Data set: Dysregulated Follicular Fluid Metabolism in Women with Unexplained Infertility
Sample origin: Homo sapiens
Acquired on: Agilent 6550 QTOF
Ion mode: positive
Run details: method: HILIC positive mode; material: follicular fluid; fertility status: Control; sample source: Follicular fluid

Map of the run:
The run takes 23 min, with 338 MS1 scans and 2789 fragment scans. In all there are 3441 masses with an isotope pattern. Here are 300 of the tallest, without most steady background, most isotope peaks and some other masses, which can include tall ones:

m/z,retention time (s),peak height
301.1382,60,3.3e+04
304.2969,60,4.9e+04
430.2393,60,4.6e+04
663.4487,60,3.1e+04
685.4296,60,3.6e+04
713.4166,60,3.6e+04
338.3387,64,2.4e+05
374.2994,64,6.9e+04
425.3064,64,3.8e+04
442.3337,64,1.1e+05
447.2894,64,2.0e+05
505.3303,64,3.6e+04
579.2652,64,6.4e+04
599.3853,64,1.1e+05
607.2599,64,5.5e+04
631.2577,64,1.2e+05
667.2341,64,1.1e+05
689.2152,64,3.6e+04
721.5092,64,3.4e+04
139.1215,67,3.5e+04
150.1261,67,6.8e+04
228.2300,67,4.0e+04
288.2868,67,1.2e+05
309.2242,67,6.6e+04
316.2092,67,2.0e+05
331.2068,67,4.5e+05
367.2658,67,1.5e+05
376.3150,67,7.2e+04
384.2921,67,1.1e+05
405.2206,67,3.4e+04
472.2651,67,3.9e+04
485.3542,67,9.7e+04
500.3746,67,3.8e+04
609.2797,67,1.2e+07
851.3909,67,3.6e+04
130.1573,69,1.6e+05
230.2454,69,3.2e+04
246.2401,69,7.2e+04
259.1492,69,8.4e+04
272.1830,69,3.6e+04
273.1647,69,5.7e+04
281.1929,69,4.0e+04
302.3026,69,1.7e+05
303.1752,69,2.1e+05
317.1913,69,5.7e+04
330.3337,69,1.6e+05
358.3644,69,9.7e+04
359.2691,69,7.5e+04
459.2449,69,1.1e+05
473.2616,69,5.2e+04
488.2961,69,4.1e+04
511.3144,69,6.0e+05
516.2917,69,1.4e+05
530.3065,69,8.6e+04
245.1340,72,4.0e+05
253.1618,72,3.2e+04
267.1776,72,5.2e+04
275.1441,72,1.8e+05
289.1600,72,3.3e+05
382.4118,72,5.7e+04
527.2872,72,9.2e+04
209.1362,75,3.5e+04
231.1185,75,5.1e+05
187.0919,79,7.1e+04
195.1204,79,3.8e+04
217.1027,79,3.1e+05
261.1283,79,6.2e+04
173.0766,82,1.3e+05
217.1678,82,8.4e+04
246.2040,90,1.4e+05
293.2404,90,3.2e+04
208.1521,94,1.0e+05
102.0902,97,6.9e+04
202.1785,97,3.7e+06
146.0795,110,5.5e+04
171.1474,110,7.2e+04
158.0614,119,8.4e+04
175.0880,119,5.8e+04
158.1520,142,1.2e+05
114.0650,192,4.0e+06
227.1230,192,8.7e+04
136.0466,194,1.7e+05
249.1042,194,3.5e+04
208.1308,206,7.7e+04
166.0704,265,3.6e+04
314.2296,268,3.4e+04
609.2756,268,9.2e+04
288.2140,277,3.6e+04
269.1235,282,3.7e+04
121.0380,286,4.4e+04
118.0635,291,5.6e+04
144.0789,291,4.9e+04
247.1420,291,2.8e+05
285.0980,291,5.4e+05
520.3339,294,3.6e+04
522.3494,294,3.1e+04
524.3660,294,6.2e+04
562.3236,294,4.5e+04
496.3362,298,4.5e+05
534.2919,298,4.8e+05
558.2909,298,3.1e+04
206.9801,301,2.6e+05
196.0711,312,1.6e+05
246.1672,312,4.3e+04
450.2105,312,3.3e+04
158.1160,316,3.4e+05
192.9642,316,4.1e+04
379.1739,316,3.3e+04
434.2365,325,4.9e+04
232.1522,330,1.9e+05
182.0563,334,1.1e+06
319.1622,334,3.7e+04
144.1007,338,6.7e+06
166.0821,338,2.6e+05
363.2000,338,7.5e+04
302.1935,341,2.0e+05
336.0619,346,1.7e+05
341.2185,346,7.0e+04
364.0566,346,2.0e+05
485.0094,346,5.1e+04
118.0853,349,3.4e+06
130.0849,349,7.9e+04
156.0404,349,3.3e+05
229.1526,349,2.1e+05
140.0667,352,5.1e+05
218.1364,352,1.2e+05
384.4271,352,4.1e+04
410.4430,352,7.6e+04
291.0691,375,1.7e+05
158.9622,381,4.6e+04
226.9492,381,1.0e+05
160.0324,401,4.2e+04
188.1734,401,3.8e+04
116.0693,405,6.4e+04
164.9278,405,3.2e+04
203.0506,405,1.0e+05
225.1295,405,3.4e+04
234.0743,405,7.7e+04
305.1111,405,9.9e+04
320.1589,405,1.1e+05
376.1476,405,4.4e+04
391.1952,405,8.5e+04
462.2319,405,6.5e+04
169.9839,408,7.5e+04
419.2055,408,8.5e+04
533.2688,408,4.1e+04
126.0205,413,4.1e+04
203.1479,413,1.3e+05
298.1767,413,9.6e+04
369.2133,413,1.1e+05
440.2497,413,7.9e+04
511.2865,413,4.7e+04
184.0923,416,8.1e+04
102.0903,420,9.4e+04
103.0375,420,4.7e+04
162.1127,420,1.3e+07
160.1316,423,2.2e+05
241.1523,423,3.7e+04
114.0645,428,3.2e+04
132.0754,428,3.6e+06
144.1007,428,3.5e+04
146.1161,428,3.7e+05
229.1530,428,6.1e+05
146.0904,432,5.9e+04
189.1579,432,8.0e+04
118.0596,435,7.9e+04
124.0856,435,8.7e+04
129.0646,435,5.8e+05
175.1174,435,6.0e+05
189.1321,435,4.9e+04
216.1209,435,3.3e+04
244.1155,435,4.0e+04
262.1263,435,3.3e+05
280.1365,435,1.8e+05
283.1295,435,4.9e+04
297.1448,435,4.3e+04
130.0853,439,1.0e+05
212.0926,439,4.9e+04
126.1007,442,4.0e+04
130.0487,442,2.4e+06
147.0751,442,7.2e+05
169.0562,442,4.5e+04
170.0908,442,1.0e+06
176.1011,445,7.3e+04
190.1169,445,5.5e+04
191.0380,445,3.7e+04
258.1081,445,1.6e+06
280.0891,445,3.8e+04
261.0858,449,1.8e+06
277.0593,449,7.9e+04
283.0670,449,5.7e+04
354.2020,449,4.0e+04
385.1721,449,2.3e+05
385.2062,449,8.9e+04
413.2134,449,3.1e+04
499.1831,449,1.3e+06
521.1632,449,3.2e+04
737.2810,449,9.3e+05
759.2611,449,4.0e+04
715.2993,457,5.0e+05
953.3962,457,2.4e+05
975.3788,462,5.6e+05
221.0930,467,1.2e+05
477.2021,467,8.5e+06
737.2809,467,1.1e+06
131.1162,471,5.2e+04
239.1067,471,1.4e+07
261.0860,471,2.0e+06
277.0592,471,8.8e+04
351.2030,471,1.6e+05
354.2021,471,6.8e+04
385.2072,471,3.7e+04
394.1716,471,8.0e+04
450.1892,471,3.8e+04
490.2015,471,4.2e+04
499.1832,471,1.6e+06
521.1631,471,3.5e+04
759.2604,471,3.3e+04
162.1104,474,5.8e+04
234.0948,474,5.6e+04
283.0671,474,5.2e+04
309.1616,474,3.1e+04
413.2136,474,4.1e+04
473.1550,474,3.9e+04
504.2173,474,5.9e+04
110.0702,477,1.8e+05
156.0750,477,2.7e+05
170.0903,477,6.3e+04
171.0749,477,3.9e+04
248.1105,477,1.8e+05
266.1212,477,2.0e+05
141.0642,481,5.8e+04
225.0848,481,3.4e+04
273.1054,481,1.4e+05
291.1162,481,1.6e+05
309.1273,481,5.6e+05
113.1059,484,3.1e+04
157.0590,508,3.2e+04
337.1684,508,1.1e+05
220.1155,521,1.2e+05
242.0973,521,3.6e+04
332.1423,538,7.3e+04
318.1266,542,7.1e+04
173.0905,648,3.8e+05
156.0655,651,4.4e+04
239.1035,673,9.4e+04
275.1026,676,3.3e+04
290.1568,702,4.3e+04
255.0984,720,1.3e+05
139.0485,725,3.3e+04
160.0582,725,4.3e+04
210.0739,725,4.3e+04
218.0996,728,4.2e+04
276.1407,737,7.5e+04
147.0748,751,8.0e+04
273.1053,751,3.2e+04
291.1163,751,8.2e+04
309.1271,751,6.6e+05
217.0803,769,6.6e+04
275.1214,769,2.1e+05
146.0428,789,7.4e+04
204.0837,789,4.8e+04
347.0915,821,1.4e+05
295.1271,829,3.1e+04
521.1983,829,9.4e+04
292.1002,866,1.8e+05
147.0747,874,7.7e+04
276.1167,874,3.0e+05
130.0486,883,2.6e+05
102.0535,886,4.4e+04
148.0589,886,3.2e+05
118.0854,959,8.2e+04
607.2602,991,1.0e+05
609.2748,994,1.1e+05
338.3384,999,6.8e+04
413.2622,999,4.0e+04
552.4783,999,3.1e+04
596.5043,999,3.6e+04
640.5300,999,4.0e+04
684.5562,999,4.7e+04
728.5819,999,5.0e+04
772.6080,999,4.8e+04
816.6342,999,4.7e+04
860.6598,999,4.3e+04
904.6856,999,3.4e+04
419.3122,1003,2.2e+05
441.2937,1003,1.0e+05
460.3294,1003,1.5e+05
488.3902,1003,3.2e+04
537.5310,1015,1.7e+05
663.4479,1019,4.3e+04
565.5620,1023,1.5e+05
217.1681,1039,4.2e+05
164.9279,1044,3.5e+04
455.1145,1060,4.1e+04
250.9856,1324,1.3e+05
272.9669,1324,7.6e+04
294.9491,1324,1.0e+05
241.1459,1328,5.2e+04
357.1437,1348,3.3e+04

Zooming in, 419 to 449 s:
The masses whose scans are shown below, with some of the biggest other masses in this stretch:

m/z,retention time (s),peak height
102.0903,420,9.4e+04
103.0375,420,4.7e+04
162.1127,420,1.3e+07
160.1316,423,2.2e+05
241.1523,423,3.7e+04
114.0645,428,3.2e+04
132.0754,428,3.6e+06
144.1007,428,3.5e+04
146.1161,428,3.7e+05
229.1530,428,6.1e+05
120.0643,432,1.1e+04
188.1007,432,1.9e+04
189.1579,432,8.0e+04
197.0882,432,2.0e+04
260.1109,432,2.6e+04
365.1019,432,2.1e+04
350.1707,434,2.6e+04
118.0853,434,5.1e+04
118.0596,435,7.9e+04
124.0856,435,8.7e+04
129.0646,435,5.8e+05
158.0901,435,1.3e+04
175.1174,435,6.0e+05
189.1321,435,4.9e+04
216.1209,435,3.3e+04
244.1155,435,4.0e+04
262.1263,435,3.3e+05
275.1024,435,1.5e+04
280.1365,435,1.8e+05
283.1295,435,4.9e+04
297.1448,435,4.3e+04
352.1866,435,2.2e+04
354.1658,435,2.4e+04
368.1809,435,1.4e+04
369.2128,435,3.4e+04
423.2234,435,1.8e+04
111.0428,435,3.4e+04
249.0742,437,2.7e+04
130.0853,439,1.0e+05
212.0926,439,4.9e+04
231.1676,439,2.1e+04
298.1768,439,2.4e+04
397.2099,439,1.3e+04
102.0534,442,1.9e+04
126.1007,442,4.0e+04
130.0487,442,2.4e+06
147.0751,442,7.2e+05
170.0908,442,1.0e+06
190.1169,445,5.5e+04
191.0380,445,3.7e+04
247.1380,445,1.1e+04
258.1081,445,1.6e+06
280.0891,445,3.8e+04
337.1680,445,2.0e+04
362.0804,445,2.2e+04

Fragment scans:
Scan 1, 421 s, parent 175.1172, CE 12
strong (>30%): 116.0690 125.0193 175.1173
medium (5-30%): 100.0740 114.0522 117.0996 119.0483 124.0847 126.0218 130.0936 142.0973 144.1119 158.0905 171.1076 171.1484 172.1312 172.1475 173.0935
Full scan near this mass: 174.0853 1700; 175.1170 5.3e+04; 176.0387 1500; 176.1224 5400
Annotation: Composition C6H15N4O2+; not identified further. This scan alone may not settle the call.

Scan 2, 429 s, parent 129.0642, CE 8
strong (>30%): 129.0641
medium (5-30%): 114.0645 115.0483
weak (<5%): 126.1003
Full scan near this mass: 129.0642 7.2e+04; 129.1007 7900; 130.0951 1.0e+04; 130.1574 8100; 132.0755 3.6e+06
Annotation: Composition C5H9N2O2+; not identified further. This scan alone may not settle the call.

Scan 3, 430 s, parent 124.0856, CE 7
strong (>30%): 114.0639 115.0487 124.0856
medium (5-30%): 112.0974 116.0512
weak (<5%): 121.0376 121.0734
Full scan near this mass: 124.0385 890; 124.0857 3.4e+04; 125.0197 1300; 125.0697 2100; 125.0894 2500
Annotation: Composition C6H10N3+; not identified further. Possibly formed in the source. Some main peaks are unassigned, so the spectrum may be mixed.

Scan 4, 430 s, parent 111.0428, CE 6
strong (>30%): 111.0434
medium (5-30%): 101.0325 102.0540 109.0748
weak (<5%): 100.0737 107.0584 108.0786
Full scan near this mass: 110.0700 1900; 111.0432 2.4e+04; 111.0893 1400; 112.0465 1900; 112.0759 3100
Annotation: Tentative composition C6H7O2+. Possibly formed in the source.

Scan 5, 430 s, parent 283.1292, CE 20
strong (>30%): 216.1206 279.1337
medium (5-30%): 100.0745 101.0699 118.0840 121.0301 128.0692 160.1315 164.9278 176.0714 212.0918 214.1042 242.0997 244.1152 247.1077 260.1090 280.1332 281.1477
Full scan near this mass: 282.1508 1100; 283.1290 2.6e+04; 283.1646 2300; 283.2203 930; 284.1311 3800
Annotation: Tentative composition C10H23N2O5S+. This scan alone may not settle the call. Some main peaks are unassigned, so the spectrum may be mixed.

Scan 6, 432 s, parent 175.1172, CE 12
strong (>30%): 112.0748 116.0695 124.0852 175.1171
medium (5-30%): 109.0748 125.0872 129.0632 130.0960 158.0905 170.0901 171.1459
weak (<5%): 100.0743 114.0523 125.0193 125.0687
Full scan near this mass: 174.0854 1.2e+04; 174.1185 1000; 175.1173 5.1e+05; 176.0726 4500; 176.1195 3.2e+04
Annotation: Ion C6H15N4O2+, likely [M+H]+ of C6H14N4O2; structure open.

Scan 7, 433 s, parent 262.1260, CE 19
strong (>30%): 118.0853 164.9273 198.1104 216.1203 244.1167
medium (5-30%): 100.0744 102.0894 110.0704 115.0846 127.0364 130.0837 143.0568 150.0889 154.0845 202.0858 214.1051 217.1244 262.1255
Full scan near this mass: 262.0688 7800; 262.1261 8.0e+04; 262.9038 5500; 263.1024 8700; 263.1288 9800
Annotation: Ion C11H20NO6+, likely [M+H]+ of C11H19NO6; structure open. Estimated probability 0.72. Likely class: Carboxylic acids and derivatives.
Peaks: 100.0744 = C5H10NO+; 118.0853 = C5H12NO2+; 154.0845 = C8H12NO2+; 198.1104 = C10H16NO3+; 214.1051 = C10H16NO4+; 216.1203 = C10H18NO4+; 244.1167 = C11H18NO5+; 262.1255 = precursor

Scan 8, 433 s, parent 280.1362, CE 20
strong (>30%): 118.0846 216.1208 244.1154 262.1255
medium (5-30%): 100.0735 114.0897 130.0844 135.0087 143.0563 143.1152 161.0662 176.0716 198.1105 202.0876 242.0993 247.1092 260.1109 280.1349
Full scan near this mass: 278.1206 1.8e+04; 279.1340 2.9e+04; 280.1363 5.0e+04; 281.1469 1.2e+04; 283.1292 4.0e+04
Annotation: Ion C11H22NO7+, likely [M+H]+ of C11H21NO7; structure open. Estimated probability 0.83.
Peaks: 114.0897 = C6H12NO+; 118.0846 = C5H12NO2+; 130.0844 = C6H12NO2+; 198.1105 = C10H16NO3+; 216.1208 = C10H18NO4+; 244.1154 = C11H18NO5+; 262.1255 = C11H20NO6+; 280.1349 = precursor

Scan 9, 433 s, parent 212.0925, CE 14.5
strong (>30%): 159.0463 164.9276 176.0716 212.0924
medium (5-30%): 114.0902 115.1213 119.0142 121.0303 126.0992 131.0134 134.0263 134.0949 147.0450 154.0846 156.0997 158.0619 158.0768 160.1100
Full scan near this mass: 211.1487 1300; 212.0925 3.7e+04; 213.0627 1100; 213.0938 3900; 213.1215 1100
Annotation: Neutral losses: 2 H2O to 176.0716, 3 H2O to 158.0619, C3H9NO2 to 121.0303. Small ions: 134.0949 C9H12N+.

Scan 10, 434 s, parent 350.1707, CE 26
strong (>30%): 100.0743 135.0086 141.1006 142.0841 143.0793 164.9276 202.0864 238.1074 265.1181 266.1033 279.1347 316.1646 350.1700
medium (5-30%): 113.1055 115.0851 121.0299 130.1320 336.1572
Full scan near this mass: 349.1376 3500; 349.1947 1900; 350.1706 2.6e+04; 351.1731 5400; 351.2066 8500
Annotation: Small ions: 130.1320 C6H16N3+, 115.0851 C5H11N2O+, 113.1055 C6H13N2+.

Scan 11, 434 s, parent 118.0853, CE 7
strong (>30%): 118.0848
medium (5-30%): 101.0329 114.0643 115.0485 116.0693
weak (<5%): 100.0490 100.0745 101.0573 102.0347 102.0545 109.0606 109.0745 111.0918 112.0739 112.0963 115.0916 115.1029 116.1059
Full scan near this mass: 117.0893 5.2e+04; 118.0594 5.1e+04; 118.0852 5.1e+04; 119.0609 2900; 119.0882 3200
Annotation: Composition C5H12NO2+; not identified further.

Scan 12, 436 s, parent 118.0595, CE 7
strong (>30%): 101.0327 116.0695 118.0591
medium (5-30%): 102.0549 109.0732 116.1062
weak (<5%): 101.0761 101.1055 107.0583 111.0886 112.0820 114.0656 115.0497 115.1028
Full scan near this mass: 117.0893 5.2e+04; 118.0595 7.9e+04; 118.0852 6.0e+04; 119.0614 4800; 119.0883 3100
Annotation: Neutral losses: NH3 to 101.0327.

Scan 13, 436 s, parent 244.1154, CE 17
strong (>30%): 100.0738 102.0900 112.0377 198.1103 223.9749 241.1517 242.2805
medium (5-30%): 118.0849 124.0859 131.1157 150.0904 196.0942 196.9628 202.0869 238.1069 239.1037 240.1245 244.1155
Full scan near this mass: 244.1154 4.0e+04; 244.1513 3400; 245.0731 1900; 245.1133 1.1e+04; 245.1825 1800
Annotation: Elutes with scan 7, which has this ion among its fragments, so it may be a piece broken off in the ion source. Going by this scan only: Tentative composition C11H18NO5+. Possibly formed in the source. Some main peaks are unassigned, so the spectrum may be mixed.

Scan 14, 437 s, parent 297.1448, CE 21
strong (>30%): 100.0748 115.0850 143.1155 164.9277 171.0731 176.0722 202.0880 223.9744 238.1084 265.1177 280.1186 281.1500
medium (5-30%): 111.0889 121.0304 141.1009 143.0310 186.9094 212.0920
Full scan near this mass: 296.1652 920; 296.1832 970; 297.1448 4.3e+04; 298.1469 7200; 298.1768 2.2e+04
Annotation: Neutral losses: NH3 to 280.1186, CH4O to 265.1177. Small ions: 115.0850 C5H11N2O+.

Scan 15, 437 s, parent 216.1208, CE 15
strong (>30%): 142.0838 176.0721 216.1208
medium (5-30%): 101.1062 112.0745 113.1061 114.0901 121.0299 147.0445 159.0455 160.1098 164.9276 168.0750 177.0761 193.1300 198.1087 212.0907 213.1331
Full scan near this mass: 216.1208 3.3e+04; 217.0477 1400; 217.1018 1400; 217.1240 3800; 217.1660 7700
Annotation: Elutes with scan 7, whose fragments include this mass, so it may be a piece formed before the scan. Going by this scan only: Tentative composition C10H18NO4+. This scan alone may not settle the call. Some main peaks are unassigned, so the spectrum may be mixed.

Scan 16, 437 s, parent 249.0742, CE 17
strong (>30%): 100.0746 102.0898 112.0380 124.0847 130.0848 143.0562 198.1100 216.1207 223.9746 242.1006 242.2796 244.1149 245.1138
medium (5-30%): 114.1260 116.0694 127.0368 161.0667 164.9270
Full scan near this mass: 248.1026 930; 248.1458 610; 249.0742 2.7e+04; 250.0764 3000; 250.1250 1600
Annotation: Small ions: 116.0694 C5H10NO2+, 112.0380 C5H6NO2+.

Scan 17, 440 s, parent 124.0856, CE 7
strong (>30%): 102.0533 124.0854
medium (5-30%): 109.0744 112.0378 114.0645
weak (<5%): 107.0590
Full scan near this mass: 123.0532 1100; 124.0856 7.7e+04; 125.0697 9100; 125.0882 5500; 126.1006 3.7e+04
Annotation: Composition C6H10N3+; not identified further. Possibly formed in the source.

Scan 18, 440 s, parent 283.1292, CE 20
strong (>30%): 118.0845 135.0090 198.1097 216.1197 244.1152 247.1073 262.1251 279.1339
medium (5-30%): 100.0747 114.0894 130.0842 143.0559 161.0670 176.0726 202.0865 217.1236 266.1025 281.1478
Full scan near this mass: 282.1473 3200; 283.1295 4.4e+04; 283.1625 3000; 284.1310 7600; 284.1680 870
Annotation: Tentative composition C10H23N2O5S+. This scan alone may not settle the call.

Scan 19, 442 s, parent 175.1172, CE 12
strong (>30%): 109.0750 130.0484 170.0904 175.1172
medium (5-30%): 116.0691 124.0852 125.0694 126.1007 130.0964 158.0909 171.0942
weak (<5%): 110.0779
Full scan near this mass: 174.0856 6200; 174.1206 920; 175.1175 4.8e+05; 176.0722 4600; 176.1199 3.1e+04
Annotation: Composition C6H15N4O2+; not identified further.

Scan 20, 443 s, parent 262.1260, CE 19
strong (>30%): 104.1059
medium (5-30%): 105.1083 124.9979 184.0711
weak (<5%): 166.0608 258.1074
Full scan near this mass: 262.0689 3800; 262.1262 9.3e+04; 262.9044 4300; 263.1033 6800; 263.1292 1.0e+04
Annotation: Comes out with scan 8, which has this ion among its fragments, so it may be a piece broken off in the ion source. Going by this scan only: Ion C11H20NO6+, likely [M+H-H2O]+ of C11H21NO7; structure open. This ion alone may not settle the call. Estimated probability 0.79.
Peaks: 104.1059 = C5H14NO+

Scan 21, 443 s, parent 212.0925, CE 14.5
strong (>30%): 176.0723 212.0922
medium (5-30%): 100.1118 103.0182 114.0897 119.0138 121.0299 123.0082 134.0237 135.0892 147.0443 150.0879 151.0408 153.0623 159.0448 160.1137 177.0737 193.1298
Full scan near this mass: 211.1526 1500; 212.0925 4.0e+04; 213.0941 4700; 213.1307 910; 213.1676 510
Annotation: Neutral losses: 2 H2O to 176.0723, C3H9NO2 to 121.0299.

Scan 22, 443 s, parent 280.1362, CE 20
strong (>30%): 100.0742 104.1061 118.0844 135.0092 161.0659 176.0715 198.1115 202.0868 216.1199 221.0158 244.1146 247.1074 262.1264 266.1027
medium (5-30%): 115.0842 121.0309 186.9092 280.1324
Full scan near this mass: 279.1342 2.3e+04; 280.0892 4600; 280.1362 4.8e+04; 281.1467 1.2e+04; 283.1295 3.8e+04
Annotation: Composition C11H22NO7+; not identified further. This scan alone may not settle the call.

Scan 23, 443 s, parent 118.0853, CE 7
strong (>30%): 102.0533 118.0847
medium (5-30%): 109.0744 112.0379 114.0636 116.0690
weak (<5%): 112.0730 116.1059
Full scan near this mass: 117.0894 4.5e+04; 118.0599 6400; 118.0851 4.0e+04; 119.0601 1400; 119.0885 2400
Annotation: Composition C5H12NO2+; not identified further. Estimated probability 1.00.
Peaks: 102.0533 = C4H8NO2+; 118.0847 = precursor

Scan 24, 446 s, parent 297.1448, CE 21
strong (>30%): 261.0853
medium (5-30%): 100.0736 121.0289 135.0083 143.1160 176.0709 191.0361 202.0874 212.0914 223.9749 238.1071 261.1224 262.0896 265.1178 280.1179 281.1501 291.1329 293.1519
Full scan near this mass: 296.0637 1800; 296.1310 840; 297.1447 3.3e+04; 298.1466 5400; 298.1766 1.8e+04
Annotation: Neutral losses: NH3 to 280.1179, CH4O to 265.1178.

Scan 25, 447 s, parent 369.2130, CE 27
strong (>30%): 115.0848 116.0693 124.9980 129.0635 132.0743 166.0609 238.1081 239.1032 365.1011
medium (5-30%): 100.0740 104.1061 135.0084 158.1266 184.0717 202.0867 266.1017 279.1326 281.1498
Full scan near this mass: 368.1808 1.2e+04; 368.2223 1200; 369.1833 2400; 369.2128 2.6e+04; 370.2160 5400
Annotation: Small ions: 158.1266 C7H16N3O+, 116.0693 C5H10NO2+, 115.0848 C5H11N2O+, 104.1061 C5H14NO+.

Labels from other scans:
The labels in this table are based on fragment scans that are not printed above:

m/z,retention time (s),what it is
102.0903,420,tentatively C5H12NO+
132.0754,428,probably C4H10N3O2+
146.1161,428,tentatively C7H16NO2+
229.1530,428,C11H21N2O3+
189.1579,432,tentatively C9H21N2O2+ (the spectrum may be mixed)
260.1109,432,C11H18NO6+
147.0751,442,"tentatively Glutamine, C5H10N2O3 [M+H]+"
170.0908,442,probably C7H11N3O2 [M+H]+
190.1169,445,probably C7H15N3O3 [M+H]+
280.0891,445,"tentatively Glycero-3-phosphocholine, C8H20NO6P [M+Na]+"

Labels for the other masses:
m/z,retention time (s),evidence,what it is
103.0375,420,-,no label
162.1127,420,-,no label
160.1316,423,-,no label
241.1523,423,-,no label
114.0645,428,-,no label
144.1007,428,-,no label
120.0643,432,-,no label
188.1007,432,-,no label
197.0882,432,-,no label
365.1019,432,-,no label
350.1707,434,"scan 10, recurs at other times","no label (perhaps background, or a peak's tail)"
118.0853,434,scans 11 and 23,probably C5H12NO2+
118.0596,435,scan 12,no label
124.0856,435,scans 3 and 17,probably C6H10N3+ (the spectrum may be mixed)
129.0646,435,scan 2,probably C5H9N2O2+
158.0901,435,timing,probably [M+H-NH3]+ of the molecule that gives 175.1174 (C6H14N4O2)
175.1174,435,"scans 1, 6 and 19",probably C6H14N4O2 [M+H]+
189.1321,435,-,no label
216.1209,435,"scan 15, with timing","C10H18NO4+, probably an in-source fragment of the molecule that gives 280.1365 (C11H21NO7)"
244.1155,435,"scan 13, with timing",probably [M+H-2H2O]+ of the molecule that gives 280.1365 (C11H21NO7)
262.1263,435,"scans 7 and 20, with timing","C11H20NO6+, probably an in-source fragment of the molecule that gives 280.1365 (C11H21NO7)"
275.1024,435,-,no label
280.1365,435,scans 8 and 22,probably C11H21NO7 [M+H]+
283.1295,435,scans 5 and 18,tentatively C10H23N2O5S+ (the spectrum may be mixed)
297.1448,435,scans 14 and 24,no label
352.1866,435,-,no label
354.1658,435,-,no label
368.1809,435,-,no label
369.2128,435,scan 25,no label
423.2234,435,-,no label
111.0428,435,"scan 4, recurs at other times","tentatively C6H7O2+ (perhaps background, or a peak's tail)"
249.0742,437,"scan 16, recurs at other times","no label (perhaps background, or a peak's tail)"
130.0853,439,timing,probably an in-source fragment of the molecule that gives 280.1365 (C11H21NO7)
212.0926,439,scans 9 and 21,no label
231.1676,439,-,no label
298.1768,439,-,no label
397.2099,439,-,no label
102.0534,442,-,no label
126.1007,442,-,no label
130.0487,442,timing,probably [M+H-NH3]+ of the molecule that gives 147.0751 (tentatively Glutamine)
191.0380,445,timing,probably [M+2Na-H]+ of the molecule that gives 147.0751 (tentatively Glutamine)
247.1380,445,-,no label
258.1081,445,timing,probably [M+H]+ of the molecule that gives 280.0891 (tentatively Glycero-3-phosphocholine)
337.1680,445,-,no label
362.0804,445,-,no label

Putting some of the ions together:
- At 435 s, 2 masses probably come from one molecule, C6H14N4O2: 175.1174 [M+H]+ and 158.0901 [M+H-NH3]+.
- At 435 s, 5 masses probably come from one molecule, C11H21NO7: 280.1365 [M+H]+, 244.1155 [M+H-2H2O]+, 130.0853 fragment, 216.1209 fragment and 262.1263 fragment.
- At 442 s, 3 masses probably come from one molecule, tentatively Glutamine (C5H10N2O3): 147.0751 [M+H]+, 191.0380 [M+2Na-H]+ and 130.0487 [M+H-NH3]+.
- At 445 s, 2 masses probably come from one molecule, tentatively Glycero-3-phosphocholine (C8H20NO6P): 280.0891 [M+Na]+ and 258.1081 [M+H]+.